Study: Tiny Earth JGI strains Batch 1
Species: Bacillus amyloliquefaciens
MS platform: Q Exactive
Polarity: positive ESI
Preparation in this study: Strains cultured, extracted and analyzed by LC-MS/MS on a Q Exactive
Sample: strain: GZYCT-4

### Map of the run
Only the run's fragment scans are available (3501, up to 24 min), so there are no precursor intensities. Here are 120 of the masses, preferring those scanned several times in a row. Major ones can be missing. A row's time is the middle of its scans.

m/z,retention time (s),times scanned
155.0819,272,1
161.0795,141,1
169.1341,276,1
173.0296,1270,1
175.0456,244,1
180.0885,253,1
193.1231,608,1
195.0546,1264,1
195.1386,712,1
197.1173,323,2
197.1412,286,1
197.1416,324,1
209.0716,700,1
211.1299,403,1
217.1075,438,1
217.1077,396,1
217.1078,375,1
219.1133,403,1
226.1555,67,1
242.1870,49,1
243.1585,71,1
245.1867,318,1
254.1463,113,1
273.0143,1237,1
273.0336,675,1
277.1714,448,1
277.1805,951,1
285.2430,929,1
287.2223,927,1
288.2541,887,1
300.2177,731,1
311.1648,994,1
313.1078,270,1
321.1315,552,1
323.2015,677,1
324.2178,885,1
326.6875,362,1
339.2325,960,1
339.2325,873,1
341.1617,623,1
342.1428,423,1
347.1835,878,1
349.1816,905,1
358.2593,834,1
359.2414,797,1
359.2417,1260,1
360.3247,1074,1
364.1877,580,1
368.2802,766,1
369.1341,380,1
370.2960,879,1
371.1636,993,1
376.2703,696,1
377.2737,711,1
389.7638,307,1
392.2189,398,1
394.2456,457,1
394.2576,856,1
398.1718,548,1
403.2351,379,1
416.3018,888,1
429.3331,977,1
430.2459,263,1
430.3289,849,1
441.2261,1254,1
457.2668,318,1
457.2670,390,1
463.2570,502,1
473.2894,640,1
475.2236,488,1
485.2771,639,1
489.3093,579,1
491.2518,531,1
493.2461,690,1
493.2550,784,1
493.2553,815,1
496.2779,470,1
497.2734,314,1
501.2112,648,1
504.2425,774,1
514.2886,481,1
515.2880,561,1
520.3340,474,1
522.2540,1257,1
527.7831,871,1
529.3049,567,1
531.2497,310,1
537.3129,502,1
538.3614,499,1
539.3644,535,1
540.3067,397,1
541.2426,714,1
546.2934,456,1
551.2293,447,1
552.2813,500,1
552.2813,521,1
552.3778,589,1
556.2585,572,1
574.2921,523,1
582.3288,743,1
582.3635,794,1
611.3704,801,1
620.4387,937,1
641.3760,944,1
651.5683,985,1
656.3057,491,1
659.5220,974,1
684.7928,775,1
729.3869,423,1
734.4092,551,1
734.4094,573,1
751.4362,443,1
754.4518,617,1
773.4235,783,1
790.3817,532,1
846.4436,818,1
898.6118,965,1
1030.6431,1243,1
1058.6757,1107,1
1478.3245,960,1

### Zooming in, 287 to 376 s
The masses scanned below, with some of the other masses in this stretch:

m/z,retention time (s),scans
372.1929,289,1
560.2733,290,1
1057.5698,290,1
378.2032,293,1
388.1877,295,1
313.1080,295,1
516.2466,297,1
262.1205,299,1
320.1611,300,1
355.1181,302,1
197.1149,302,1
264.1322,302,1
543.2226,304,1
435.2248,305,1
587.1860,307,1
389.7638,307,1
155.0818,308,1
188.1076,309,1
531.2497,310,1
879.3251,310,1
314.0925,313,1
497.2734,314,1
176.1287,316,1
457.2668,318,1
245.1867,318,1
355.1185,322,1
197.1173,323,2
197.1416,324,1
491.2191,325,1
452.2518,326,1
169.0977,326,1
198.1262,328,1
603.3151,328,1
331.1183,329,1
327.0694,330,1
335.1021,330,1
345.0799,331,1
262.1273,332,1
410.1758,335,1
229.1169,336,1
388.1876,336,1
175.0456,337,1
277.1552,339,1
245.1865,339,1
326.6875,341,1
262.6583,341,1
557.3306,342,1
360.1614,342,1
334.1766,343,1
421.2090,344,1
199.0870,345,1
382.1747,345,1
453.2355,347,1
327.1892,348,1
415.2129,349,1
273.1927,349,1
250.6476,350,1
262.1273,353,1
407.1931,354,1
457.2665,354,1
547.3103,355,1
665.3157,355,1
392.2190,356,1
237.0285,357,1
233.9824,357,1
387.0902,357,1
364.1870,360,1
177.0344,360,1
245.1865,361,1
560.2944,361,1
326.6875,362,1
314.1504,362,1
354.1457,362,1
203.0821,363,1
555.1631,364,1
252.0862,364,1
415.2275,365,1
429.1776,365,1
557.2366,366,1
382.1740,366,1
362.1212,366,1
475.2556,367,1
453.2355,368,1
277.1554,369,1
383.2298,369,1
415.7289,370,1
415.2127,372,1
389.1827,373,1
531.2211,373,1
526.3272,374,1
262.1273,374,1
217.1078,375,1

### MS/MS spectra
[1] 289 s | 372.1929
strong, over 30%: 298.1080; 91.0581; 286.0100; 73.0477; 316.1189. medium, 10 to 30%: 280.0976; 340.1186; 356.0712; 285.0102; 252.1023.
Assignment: Ion C20H26N3O4+, likely [M+H]+ of C20H25N3O4; structure open. Some main peaks are unassigned, so the spectrum may be mixed.

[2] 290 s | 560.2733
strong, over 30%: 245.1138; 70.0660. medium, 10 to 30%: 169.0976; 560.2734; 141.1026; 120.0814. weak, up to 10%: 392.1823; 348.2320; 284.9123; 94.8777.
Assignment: [M+H]+ of C27H37N5O8; a weak lead is CC(N)C(=O)N1CCCC1C(=O)NC(Cc1ccccc1)C(=O)N1CCCC1C(=O)NC(CCC(=O)O)C(=O)O or something close to it. Likely class: Polypeptides.
Assigned peaks:
- m/z 70.0660 C4H8N+
- m/z 120.0814 C8H10N+
- m/z 141.1026 C7H13N2O+
- m/z 169.0976 C8H13N2O2+
- m/z 245.1138 C10H17N2O5+
- m/z 392.1823 C19H26N3O6+
- m/z 560.2734 precursor
Candidates for C27H37N5O8 [M+H]+, with the chance of each:
- 44% CC(N)C(=O)N1CCCC1C(=O)NC(Cc1ccccc1)C(=O)N1CCCC1C(=O)NC(CCC(=O)O)C(=O)O
- 56% none of these

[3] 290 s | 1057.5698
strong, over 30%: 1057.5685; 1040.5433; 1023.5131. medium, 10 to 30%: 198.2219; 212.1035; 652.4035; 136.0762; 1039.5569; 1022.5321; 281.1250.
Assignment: Ion C49H77N12O14+, likely [M+H]+ of C49H76N12O14; structure open.
Assigned peaks:
- m/z 136.0762 C8H10NO+
- m/z 198.2219 C13H28N+
- m/z 212.1035 C9H14N3O3+
- m/z 1022.5321 C49H72N11O13+
- m/z 1040.5433 C49H74N11O14+
- m/z 1057.5685 precursor

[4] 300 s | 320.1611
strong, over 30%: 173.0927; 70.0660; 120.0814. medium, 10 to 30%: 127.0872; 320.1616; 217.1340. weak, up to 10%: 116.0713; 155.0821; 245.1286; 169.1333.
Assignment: [M+H]+ of C16H21N3O4; probably Phe-Pro-Gly, NC(Cc1ccccc1)C(=O)N1CCCC1C(=O)NCC(=O)O or a near isomer. Likely class: Carboxylic acids and derivatives.
Assigned peaks:
- m/z 70.0660 C4H8N+
- m/z 116.0713 C5H10NO2+
- m/z 120.0814 C8H10N+
- m/z 127.0872 C6H11N2O+
- m/z 173.0927 C7H13N2O3+
- m/z 217.1340 C13H17N2O+
- m/z 320.1616 precursor

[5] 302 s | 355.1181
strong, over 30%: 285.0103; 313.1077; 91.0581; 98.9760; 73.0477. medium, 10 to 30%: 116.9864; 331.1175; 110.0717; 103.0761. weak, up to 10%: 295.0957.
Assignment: Neutral losses: C2H2O to 313.1077. Fragments with one fitting formula: 110.0717 C5H8N3+, 103.0761 C5H11O2+. No confident formula. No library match.

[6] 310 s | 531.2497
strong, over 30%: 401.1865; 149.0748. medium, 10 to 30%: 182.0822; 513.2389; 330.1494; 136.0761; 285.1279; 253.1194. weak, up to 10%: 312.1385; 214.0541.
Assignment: Ion C23H39N4O8S+, likely [M+H]+ of C23H38N4O8S; structure open.
Assigned peaks:
- m/z 136.0761 C8H10NO+
- m/z 149.0748 C5H13N2OS+
- m/z 182.0822 C9H12NO3+
- m/z 214.0541 C9H12NO3S+
- m/z 253.1194 C12H17N2O4+
- m/z 312.1385 C14H22N3O3S+
- m/z 330.1494 C14H24N3O4S+
- m/z 401.1865 C17H29N4O5S+
- m/z 513.2389 C23H37N4O7S+

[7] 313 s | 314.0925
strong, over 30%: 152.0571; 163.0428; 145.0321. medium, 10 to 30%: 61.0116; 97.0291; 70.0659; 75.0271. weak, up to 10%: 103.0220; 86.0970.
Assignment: Likely CSCC1OC(n2cnc3c(=O)[nH]c(N)nc32)C(O)C1O (C11H15N5O4S, [M+H]+). Likely class: 5'-deoxyribonucleosides.
Assigned peaks:
- m/z 61.0116 C2H5S+
- m/z 70.0659 C4H8N+
- m/z 75.0271 C3H7S+
- m/z 97.0291 C5H5O2+
- m/z 145.0321 C6H9O2S+
- m/z 152.0571 C5H6N5O+ protonated guanine
- m/z 163.0428 C6H11O3S+ (piece *C1OC(CSC)C(O)C1O)
Candidates for C11H15N5O4S [M+H]+, with the chance of each:
- 73% CSCC1OC(n2cnc3c(=O)[nH]c(N)nc32)C(O)C1O
- 27% none of these

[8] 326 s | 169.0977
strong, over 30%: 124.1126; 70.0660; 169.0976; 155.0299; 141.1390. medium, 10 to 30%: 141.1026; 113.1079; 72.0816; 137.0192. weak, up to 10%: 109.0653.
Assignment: Best ion formula, uncertain: C8H13N2O2+. The call may need more than this one scan.

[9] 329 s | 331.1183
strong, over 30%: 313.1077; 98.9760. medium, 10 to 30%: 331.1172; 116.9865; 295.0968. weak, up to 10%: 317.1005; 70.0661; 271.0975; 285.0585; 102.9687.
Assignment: Best ion formula, uncertain: C18H19O6+.
Assigned peaks:
- m/z 295.0968 C18H15O4+
- m/z 313.1077 C18H17O5+
- m/z 331.1172 precursor
Candidates for C18H18O6 [M+H]+, with the chance of each:
- 11% aflatoxin B1 dialcohol, COc1cc2c(c3c1C1=C(C(=O)CC1)C(=O)C3)C(C(O)CO)CO2
- 89% none of these

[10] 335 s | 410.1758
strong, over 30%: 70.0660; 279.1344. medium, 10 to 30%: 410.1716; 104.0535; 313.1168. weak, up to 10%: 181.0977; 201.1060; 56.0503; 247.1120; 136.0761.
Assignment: Ion C19H28N3O5S+, likely [M+H]+ of C19H27N3O5S; structure open.
Assigned peaks:
- m/z 56.0503 C3H6N+
- m/z 70.0660 C4H8N+
- m/z 104.0535 C4H10NS+
- m/z 136.0761 C8H10NO+
- m/z 181.0977 C9H13N2O2+
- m/z 201.1060 C9H17N2OS+
- m/z 279.1344 C14H19N2O4+
- m/z 410.1716 precursor
Candidates for C19H27N3O5S [M+H]+, with the chance of each:
- 24% Met-Pro-Tyr, CSCCC(N)C(=O)N1CCCC1C(=O)NC(Cc1ccc(O)cc1)C(=O)O
- 12% Pro-Met-Tyr, CSCCC(NC(=O)C1CCCN1)C(=O)NC(Cc1ccc(O)cc1)C(=O)O
- 5% CSCCC(N)C(=O)N1CCCC1C(=O)NC(Cc1ccccc1O)C(=O)O (in silico)
- 59% none of these

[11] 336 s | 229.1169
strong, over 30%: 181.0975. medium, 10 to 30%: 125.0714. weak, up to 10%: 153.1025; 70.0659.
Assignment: Fragments with one fitting formula: 153.1025 C8H13N2O+, 125.0714 C6H9N2O+. No confident formula. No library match.

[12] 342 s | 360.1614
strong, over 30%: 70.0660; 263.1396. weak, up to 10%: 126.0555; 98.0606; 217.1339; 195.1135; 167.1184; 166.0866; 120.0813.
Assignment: Fragments with one fitting formula: 126.0555 C6H8NO2+, 98.0606 C5H8NO+. No confident formula. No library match.

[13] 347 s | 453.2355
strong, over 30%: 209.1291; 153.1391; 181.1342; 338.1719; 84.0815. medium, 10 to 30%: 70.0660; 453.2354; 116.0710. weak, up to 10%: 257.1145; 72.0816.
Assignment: Ion C21H33N4O7+, likely [M+H]+ of C21H32N4O7; structure open. Likely class: Polypeptides.
Assigned peaks:
- m/z 70.0660 C4H8N+
- m/z 84.0815 C5H10N+
- m/z 116.0710 C5H10NO2+
- m/z 153.1391 C9H17N2+
- m/z 181.1342 C10H17N2O+
- m/z 209.1291 C11H17N2O2+
- m/z 338.1719 C16H24N3O5+
- m/z 453.2354 precursor

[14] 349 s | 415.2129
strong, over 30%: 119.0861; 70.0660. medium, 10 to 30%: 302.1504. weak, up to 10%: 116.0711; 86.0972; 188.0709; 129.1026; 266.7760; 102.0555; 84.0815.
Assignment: Fragments with one fitting formula: 119.0861 C9H11+, 116.0711 C5H10NO2+. No confident formula. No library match.

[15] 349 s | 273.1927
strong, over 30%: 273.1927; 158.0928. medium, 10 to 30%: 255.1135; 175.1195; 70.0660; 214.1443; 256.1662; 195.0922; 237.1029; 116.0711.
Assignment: Ion C12H25N4O3+, likely [M+H]+ of C12H24N4O3; structure open. Likely class: Carboxylic acids and derivatives.
Assigned peaks:
- m/z 70.0660 C4H8N+
- m/z 116.0711 C5H10NO2+
- m/z 158.0928 C6H12N3O2+
- m/z 175.1195 C6H15N4O2+
- m/z 214.1443 C11H20NO3+
- m/z 256.1662 C12H22N3O3+
- m/z 273.1927 precursor

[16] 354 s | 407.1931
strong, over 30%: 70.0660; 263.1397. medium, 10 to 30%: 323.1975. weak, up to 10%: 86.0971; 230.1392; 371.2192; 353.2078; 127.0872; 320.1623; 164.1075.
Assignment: Ion C19H27N4O6+, likely [M+H]+ of C19H26N4O6; structure open. Likely class: Polypeptides.
Assigned peaks:
- m/z 70.0660 C4H8N+
- m/z 86.0971 C5H12N+
- m/z 127.0872 C6H11N2O+
- m/z 164.1075 C10H14NO+
- m/z 230.1392 C11H20NO4+
- m/z 263.1397 C14H19N2O3+
- m/z 320.1623 C16H22N3O4+
- m/z 323.1975 C17H27N2O4+
Candidates for C19H26N4O6 [M+H]+, with the chance of each:
- 15% NC(CO)C(=O)NCC(=O)N1CCCC1C(=O)NC(Cc1ccccc1)C(=O)O (in silico)
- 85% none of these

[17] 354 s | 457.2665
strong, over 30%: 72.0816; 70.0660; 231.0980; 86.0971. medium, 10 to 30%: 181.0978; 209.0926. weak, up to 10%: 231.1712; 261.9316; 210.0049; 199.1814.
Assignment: Ion C21H37N4O7+, likely [M+H]+ of C21H36N4O7; structure open. Likely class: Polypeptides.
Assigned peaks:
- m/z 70.0660 C4H8N+
- m/z 72.0816 C4H10N+
- m/z 86.0971 C5H12N+
- m/z 181.0978 C9H13N2O2+
- m/z 199.1814 C11H23N2O+
- m/z 209.0926 C10H13N2O3+
- m/z 231.0980 C9H15N2O5+
- m/z 231.1712 C11H23N2O3+
Candidates for C21H36N4O7 [M+H]+, with the chance of each:
- 13% CC(C)CC(NC(=O)C(NC(=O)C1CCCN1C(=O)C(N)CCC(=O)O)C(C)C)C(=O)O (in silico)
- 6% CCC(C)C(NC(=O)C(NC(=O)C1CCCN1C(=O)C(N)CCC(=O)O)C(C)C)C(=O)O (in silico)
- 81% none of these

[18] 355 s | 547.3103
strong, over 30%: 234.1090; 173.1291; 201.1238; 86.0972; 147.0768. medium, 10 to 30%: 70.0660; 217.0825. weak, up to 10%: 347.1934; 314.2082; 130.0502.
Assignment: Ion C23H43N6O9+, likely [M+H]+ of C23H42N6O9; structure open.
Assigned peaks:
- m/z 70.0660 C4H8N+
- m/z 86.0972 C5H12N+
- m/z 130.0502 C5H8NO3+
- m/z 147.0768 C5H11N2O3+
- m/z 173.1291 C8H17N2O2+
- m/z 201.1238 C9H17N2O3+
- m/z 217.0825 C8H13N2O5+
- m/z 234.1090 C8H16N3O5+
- m/z 314.2082 C15H28N3O4+
- m/z 347.1934 C14H27N4O6+

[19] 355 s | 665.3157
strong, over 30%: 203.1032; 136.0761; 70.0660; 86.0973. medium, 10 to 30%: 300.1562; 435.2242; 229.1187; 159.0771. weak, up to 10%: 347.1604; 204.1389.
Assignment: Ion C30H45N6O11+, likely [M+H]+ of C30H44N6O11; structure open. Likely class: Polypeptides.
Assigned peaks:
- m/z 70.0660 C4H8N+
- m/z 86.0973 C5H12N+
- m/z 136.0761 C8H10NO+
- m/z 159.0771 C6H11N2O3+
- m/z 203.1032 C8H15N2O4+
- m/z 204.1389 C13H18NO+
- m/z 229.1187 C10H17N2O4+
- m/z 300.1562 C13H22N3O5+
Candidates for C30H44N6O11 [M+H]+, with the chance of each:
- 14% CC(C)CC(N)C(=O)NC(CC(=O)O)C(=O)NC(C)C(=O)NC(Cc1ccc(O)cc1)C(=O)N1CCCC1C(=O)NC(CO)C(=O)O (in silico)
- 86% none of these

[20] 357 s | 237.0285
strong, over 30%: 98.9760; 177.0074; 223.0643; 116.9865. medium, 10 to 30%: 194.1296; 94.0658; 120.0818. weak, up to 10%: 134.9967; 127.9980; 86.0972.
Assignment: Likely siloxane background ion. This scan alone may not settle the call.

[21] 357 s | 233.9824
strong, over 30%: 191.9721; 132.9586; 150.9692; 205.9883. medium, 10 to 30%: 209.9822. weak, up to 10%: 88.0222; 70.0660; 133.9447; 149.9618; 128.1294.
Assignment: Likely inorganic or metal-containing ion.

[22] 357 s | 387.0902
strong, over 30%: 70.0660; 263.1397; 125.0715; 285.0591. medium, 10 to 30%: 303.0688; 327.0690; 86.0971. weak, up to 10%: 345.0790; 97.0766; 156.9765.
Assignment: Neutral losses: C2H4O2 to 327.0690. Fragments with one fitting formula: 125.0715 C6H9N2O+, 97.0766 C5H9N2+, 86.0971 C5H12N+. Possible markers: 86.0971 (leucine or isoleucine immonium). No confident formula. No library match.

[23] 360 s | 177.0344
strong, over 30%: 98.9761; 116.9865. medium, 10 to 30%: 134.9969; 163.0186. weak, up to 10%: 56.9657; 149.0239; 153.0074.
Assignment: Reads as calcium adduct ion (CaC7H9N2O+).

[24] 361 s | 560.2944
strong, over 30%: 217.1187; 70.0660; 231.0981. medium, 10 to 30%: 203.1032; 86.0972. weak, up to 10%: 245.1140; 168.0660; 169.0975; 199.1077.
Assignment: Composition C24H42N5O10+; not identified further. Likely class: Polypeptides.
Assigned peaks:
- m/z 70.0660 C4H8N+
- m/z 86.0972 C5H12N+
- m/z 203.1032 C8H15N2O4+
- m/z 217.1187 C9H17N2O4+
- m/z 231.0981 C9H15N2O5+
- m/z 245.1140 C10H17N2O5+

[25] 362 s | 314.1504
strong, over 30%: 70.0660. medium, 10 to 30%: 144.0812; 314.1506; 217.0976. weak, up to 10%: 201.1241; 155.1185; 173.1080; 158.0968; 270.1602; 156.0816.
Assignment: [M+H]+ of C17H19N3O3; a weak lead is O=C(O)C1Cc2c([nH]c3ccccc23)CN1C(=O)C1CCCN1 or something close to it.
Assigned peaks:
- m/z 70.0660 C4H8N+
- m/z 144.0812 C10H10N+
- m/z 155.1185 C8H15N2O+
- m/z 173.1080 C11H13N2+
- m/z 217.0976 C12H13N2O2+
- m/z 314.1506 precursor
Candidates for C17H19N3O3 [M+H]+, with the chance of each:
- 50% O=C(O)C1Cc2c([nH]c3ccccc23)CN1C(=O)C1CCCN1
- 50% none of these

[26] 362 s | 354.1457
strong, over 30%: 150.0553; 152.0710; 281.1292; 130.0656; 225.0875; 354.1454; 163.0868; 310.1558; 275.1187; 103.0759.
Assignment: Ion C19H20N3O4+, likely [M+H]+ of C19H19N3O4; structure open.
Assigned peaks:
- m/z 103.0759 C5H11O2+
- m/z 130.0656 C9H8N+
- m/z 150.0553 C8H8NO2+
- m/z 152.0710 C8H10NO2+
- m/z 163.0868 C9H11N2O+
- m/z 225.0875 C10H13N2O4+
- m/z 275.1187 C18H15N2O+
- m/z 281.1292 C17H17N2O2+
- m/z 310.1558 C18H20N3O2+
- m/z 354.1454 precursor
Candidates for C19H19N3O4 [M+H]+, with the chance of each:
- 46% Cc1ncc(CO)c(C2NC(C(=O)O)Cc3c2[nH]c2ccccc32)c1O
- 9% Cc1ncc(CO)c(C=NC(Cc2c[nH]c3ccccc23)C(=O)O)c1O
- 3% O=C(O)C1=CC(=CC=NC(Cc2c[nH]c3ccccc23)C(=O)O)CCN1
- 42% none of these

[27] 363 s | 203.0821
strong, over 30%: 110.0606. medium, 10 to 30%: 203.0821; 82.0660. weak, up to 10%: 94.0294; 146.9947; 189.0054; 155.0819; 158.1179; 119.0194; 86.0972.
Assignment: Composition C11H11N2O2+; not identified further.
Assigned peaks:
- m/z 82.0660 C5H8N+
- m/z 94.0294 C5H4NO+
- m/z 110.0606 C6H8NO+
- m/z 203.0821 precursor

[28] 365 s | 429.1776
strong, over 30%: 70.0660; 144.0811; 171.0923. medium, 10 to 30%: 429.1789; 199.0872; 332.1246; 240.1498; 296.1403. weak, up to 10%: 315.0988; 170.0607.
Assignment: Ion C21H25N4O6+, likely [M+H]+ of C21H24N4O6; structure open. Likely class: Carboxylic acids and derivatives.
Assigned peaks:
- m/z 70.0660 C4H8N+
- m/z 144.0811 C10H10N+
- m/z 170.0607 C11H8NO+
- m/z 171.0923 C11H11N2+
- m/z 199.0872 C12H11N2O+
- m/z 240.1498 C15H18N3+
- m/z 296.1403 C17H18N3O2+
- m/z 315.0988 C16H15N2O5+
- m/z 332.1246 C16H18N3O5+
- m/z 429.1789 precursor
Candidates for C21H24N4O6 [M+H]+, with the chance of each:
- 22% O=C(O)CC(NC(=O)C1Cc2c([nH]c3ccccc23)CN1C(=O)C1CCCN1)C(=O)O (in silico)
- 78% none of these

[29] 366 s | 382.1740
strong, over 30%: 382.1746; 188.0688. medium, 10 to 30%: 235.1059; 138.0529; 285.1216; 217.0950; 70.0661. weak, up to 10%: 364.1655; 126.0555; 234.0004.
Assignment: Ion C19H25N3NaO4+, likely [M+Na]+ of C19H25N3O4; structure open.
Assigned peaks:
- m/z 70.0661 C4H8N+
- m/z 126.0555 C6H8NO2+
- m/z 138.0529 C5H9NNaO2+
- m/z 188.0688 C9H11NNaO2+
- m/z 217.0950 C10H14N2NaO2+
- m/z 235.1059 C10H16N2NaO3+
- m/z 285.1216 C14H18N2NaO3+
- m/z 364.1655 C19H23N3NaO3+
- m/z 382.1746 precursor
Candidates for C19H25N3O4 [M+Na]+, with the chance of each:
- 50% Pro-Pro-Phe, O=C(O)C(Cc1ccccc1)NC(=O)C1CCCN1C(=O)C1CCCN1
- 50% none of these

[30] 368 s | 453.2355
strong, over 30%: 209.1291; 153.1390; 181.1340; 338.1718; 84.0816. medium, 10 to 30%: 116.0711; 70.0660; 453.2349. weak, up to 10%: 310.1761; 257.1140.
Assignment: Ion C21H33N4O7+, likely [M+H]+ of C21H32N4O7; structure open. Likely class: Polypeptides.
Assigned peaks:
- m/z 70.0660 C4H8N+
- m/z 84.0816 C5H10N+
- m/z 116.0711 C5H10NO2+
- m/z 153.1390 C9H17N2+
- m/z 181.1340 C10H17N2O+
- m/z 209.1291 C11H17N2O2+
- m/z 257.1140 C11H17N2O5+
- m/z 338.1718 C16H24N3O5+
- m/z 453.2349 precursor

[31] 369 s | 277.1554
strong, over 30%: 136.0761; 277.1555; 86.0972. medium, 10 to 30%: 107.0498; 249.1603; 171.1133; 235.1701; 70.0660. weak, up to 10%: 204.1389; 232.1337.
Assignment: Level 3: C15H20N2O3 | [M+H]+ | Cyclo(Tyr-Leu) or isomer | CC(C)CC1NC(=O)C(Cc2ccc(O)cc2)NC1=O. (Organic acids and derivatives > Carboxylic acids and derivatives).
Assigned peaks:
- m/z 86.0972 C5H12N+
- m/z 107.0498 C7H7O+
- m/z 136.0761 C8H10NO+
- m/z 171.1133 C8H15N2O2+
- m/z 232.1337 C14H18NO2+
- m/z 249.1603 C14H21N2O2+
- m/z 277.1555 precursor

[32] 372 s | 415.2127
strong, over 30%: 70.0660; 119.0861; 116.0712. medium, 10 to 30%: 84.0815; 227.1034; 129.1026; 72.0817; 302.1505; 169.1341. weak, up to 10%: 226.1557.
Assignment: Fragments with one fitting formula: 169.1341 C9H17N2O+, 129.1026 C6H13N2O+, 119.0861 C9H11+, 116.0712 C5H10NO2+, 84.0815 C5H10N+. No confident formula. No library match.

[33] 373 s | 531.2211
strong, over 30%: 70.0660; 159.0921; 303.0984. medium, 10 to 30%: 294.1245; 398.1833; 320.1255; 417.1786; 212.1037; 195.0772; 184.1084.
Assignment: Ion C24H31N6O8+, likely [M+H]+ of C24H30N6O8; structure open. Likely class: Polypeptides.
Assigned peaks:
- m/z 70.0660 C4H8N+
- m/z 159.0921 C10H11N2+
- m/z 184.1084 C8H14N3O2+
- m/z 195.0772 C9H11N2O3+
- m/z 212.1037 C9H14N3O3+
- m/z 294.1245 C17H16N3O2+
- m/z 303.0984 C15H15N2O5+
- m/z 320.1255 C15H18N3O5+
- m/z 417.1786 C20H25N4O6+
Candidates for C24H30N6O8 [M+H]+, with the chance of each:
- 22% NC(=O)CC(N)C(=O)N1CCCC1C(=O)NC(Cc1c[nH]c2ccccc12)C(=O)NC(CC(=O)O)C(=O)O (in silico)
- 78% none of these

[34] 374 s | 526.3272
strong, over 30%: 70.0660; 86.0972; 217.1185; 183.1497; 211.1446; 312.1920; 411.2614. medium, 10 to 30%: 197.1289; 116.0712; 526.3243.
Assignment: Ion C25H44N5O7+, likely [M+H]+ of C25H43N5O7; structure open. Likely class: Polypeptides.
Assigned peaks:
- m/z 70.0660 C4H8N+
- m/z 86.0972 C5H12N+
- m/z 116.0712 C5H10NO2+
- m/z 183.1497 C10H19N2O+
- m/z 197.1289 C10H17N2O2+
- m/z 211.1446 C11H19N2O2+
- m/z 217.1185 C9H17N2O4+
- m/z 312.1920 C15H26N3O4+
- m/z 411.2614 C20H35N4O5+
- m/z 526.3243 precursor

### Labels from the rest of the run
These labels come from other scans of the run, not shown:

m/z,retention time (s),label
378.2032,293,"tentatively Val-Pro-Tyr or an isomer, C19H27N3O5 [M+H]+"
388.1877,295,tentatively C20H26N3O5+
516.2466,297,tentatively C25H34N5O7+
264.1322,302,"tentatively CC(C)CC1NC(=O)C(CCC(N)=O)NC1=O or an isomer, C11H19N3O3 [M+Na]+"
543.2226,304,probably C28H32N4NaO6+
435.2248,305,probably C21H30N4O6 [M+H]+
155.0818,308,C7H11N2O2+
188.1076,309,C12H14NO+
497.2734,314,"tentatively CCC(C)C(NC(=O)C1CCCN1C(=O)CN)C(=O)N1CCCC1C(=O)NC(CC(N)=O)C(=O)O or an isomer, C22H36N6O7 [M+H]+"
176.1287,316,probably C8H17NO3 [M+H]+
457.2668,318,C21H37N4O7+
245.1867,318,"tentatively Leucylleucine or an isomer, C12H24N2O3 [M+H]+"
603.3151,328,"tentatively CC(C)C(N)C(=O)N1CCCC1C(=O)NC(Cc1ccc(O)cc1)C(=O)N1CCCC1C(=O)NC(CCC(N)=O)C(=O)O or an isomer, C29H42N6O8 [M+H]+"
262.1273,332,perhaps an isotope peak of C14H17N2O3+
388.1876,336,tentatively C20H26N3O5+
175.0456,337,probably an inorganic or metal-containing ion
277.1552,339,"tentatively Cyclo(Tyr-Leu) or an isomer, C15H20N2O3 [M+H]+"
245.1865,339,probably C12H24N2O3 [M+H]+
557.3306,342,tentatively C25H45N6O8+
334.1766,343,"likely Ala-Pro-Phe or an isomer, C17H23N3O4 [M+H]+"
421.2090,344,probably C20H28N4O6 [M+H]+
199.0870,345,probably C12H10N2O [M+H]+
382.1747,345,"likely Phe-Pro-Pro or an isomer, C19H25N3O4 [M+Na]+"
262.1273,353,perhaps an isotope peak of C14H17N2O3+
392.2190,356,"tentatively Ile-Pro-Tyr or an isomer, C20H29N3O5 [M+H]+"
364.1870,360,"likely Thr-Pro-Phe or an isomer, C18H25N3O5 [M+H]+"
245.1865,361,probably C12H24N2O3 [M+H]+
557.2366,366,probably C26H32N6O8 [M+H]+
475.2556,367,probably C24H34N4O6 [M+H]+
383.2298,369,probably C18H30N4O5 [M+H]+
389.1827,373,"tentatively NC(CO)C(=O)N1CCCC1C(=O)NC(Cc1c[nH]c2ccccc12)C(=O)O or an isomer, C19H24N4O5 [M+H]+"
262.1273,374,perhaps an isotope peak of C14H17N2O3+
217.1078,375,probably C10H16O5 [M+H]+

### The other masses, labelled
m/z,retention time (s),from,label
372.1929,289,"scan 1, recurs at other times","probably C20H25N3O4 [M+H]+ (the spectrum may be mixed) (perhaps background, or a peak's tail)"
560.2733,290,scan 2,"tentatively CC(N)C(=O)N1CCCC1C(=O)NC(Cc1ccccc1)C(=O)N1CCCC1C(=O)NC(CCC(=O)O)C(=O)O or an isomer, C27H37N5O8 [M+H]+"
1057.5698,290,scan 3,probably C49H76N12O14 [M+H]+
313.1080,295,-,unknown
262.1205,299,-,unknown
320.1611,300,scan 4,"likely Phe-Pro-Gly or an isomer, C16H21N3O4 [M+H]+"
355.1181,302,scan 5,unknown
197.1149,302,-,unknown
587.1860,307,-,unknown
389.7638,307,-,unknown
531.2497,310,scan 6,probably C23H38N4O8S [M+H]+
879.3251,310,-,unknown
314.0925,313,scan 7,"likely CSCC1OC(n2cnc3c(=O)[nH]c(N)nc32)C(O)C1O, C11H15N5O4S [M+H]+"
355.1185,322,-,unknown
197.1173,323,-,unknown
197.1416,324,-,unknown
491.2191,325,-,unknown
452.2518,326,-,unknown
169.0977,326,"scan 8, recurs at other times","tentatively C8H13N2O2+ (perhaps background, or a peak's tail)"
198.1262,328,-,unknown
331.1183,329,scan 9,tentatively C18H19O6+
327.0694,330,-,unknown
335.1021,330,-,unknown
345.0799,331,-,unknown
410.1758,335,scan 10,probably C19H27N3O5S [M+H]+
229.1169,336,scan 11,unknown
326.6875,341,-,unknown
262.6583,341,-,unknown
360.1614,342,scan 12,unknown
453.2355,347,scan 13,probably C21H32N4O7 [M+H]+
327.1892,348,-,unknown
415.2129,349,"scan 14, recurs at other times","unknown (perhaps background, or a peak's tail)"
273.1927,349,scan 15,probably C12H24N4O3 [M+H]+
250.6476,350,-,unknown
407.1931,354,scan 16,probably C19H26N4O6 [M+H]+
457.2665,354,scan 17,probably C21H36N4O7 [M+H]+
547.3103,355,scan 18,probably C23H42N6O9 [M+H]+
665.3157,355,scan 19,probably C30H44N6O11 [M+H]+
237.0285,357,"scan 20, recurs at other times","probably a siloxane background ion (perhaps background, or a peak's tail)"
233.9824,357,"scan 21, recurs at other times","probably an inorganic or metal-containing ion (perhaps background, or a peak's tail)"
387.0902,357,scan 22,unknown
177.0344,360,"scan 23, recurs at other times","probably a calcium adduct ion (perhaps background, or a peak's tail)"
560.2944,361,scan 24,C24H42N5O10+
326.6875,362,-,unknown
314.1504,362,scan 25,"tentatively O=C(O)C1Cc2c([nH]c3ccccc23)CN1C(=O)C1CCCN1 or an isomer, C17H19N3O3 [M+H]+"
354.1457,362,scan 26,probably C19H19N3O4 [M+H]+
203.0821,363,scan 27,C11H11N2O2+
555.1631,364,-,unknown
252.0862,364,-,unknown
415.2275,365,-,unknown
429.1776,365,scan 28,probably C21H24N4O6 [M+H]+
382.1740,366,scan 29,probably C19H25N3O4 [M+Na]+
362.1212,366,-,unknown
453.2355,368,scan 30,probably C21H32N4O7 [M+H]+
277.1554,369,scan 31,"tentatively Cyclo(Tyr-Leu) or an isomer, C15H20N2O3 [M+H]+"
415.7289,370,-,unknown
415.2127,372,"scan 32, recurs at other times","unknown (perhaps background, or a peak's tail)"
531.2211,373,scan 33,probably C24H30N6O8 [M+H]+
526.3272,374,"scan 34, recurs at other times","probably C25H43N5O7 [M+H]+ (perhaps background, or a peak's tail)"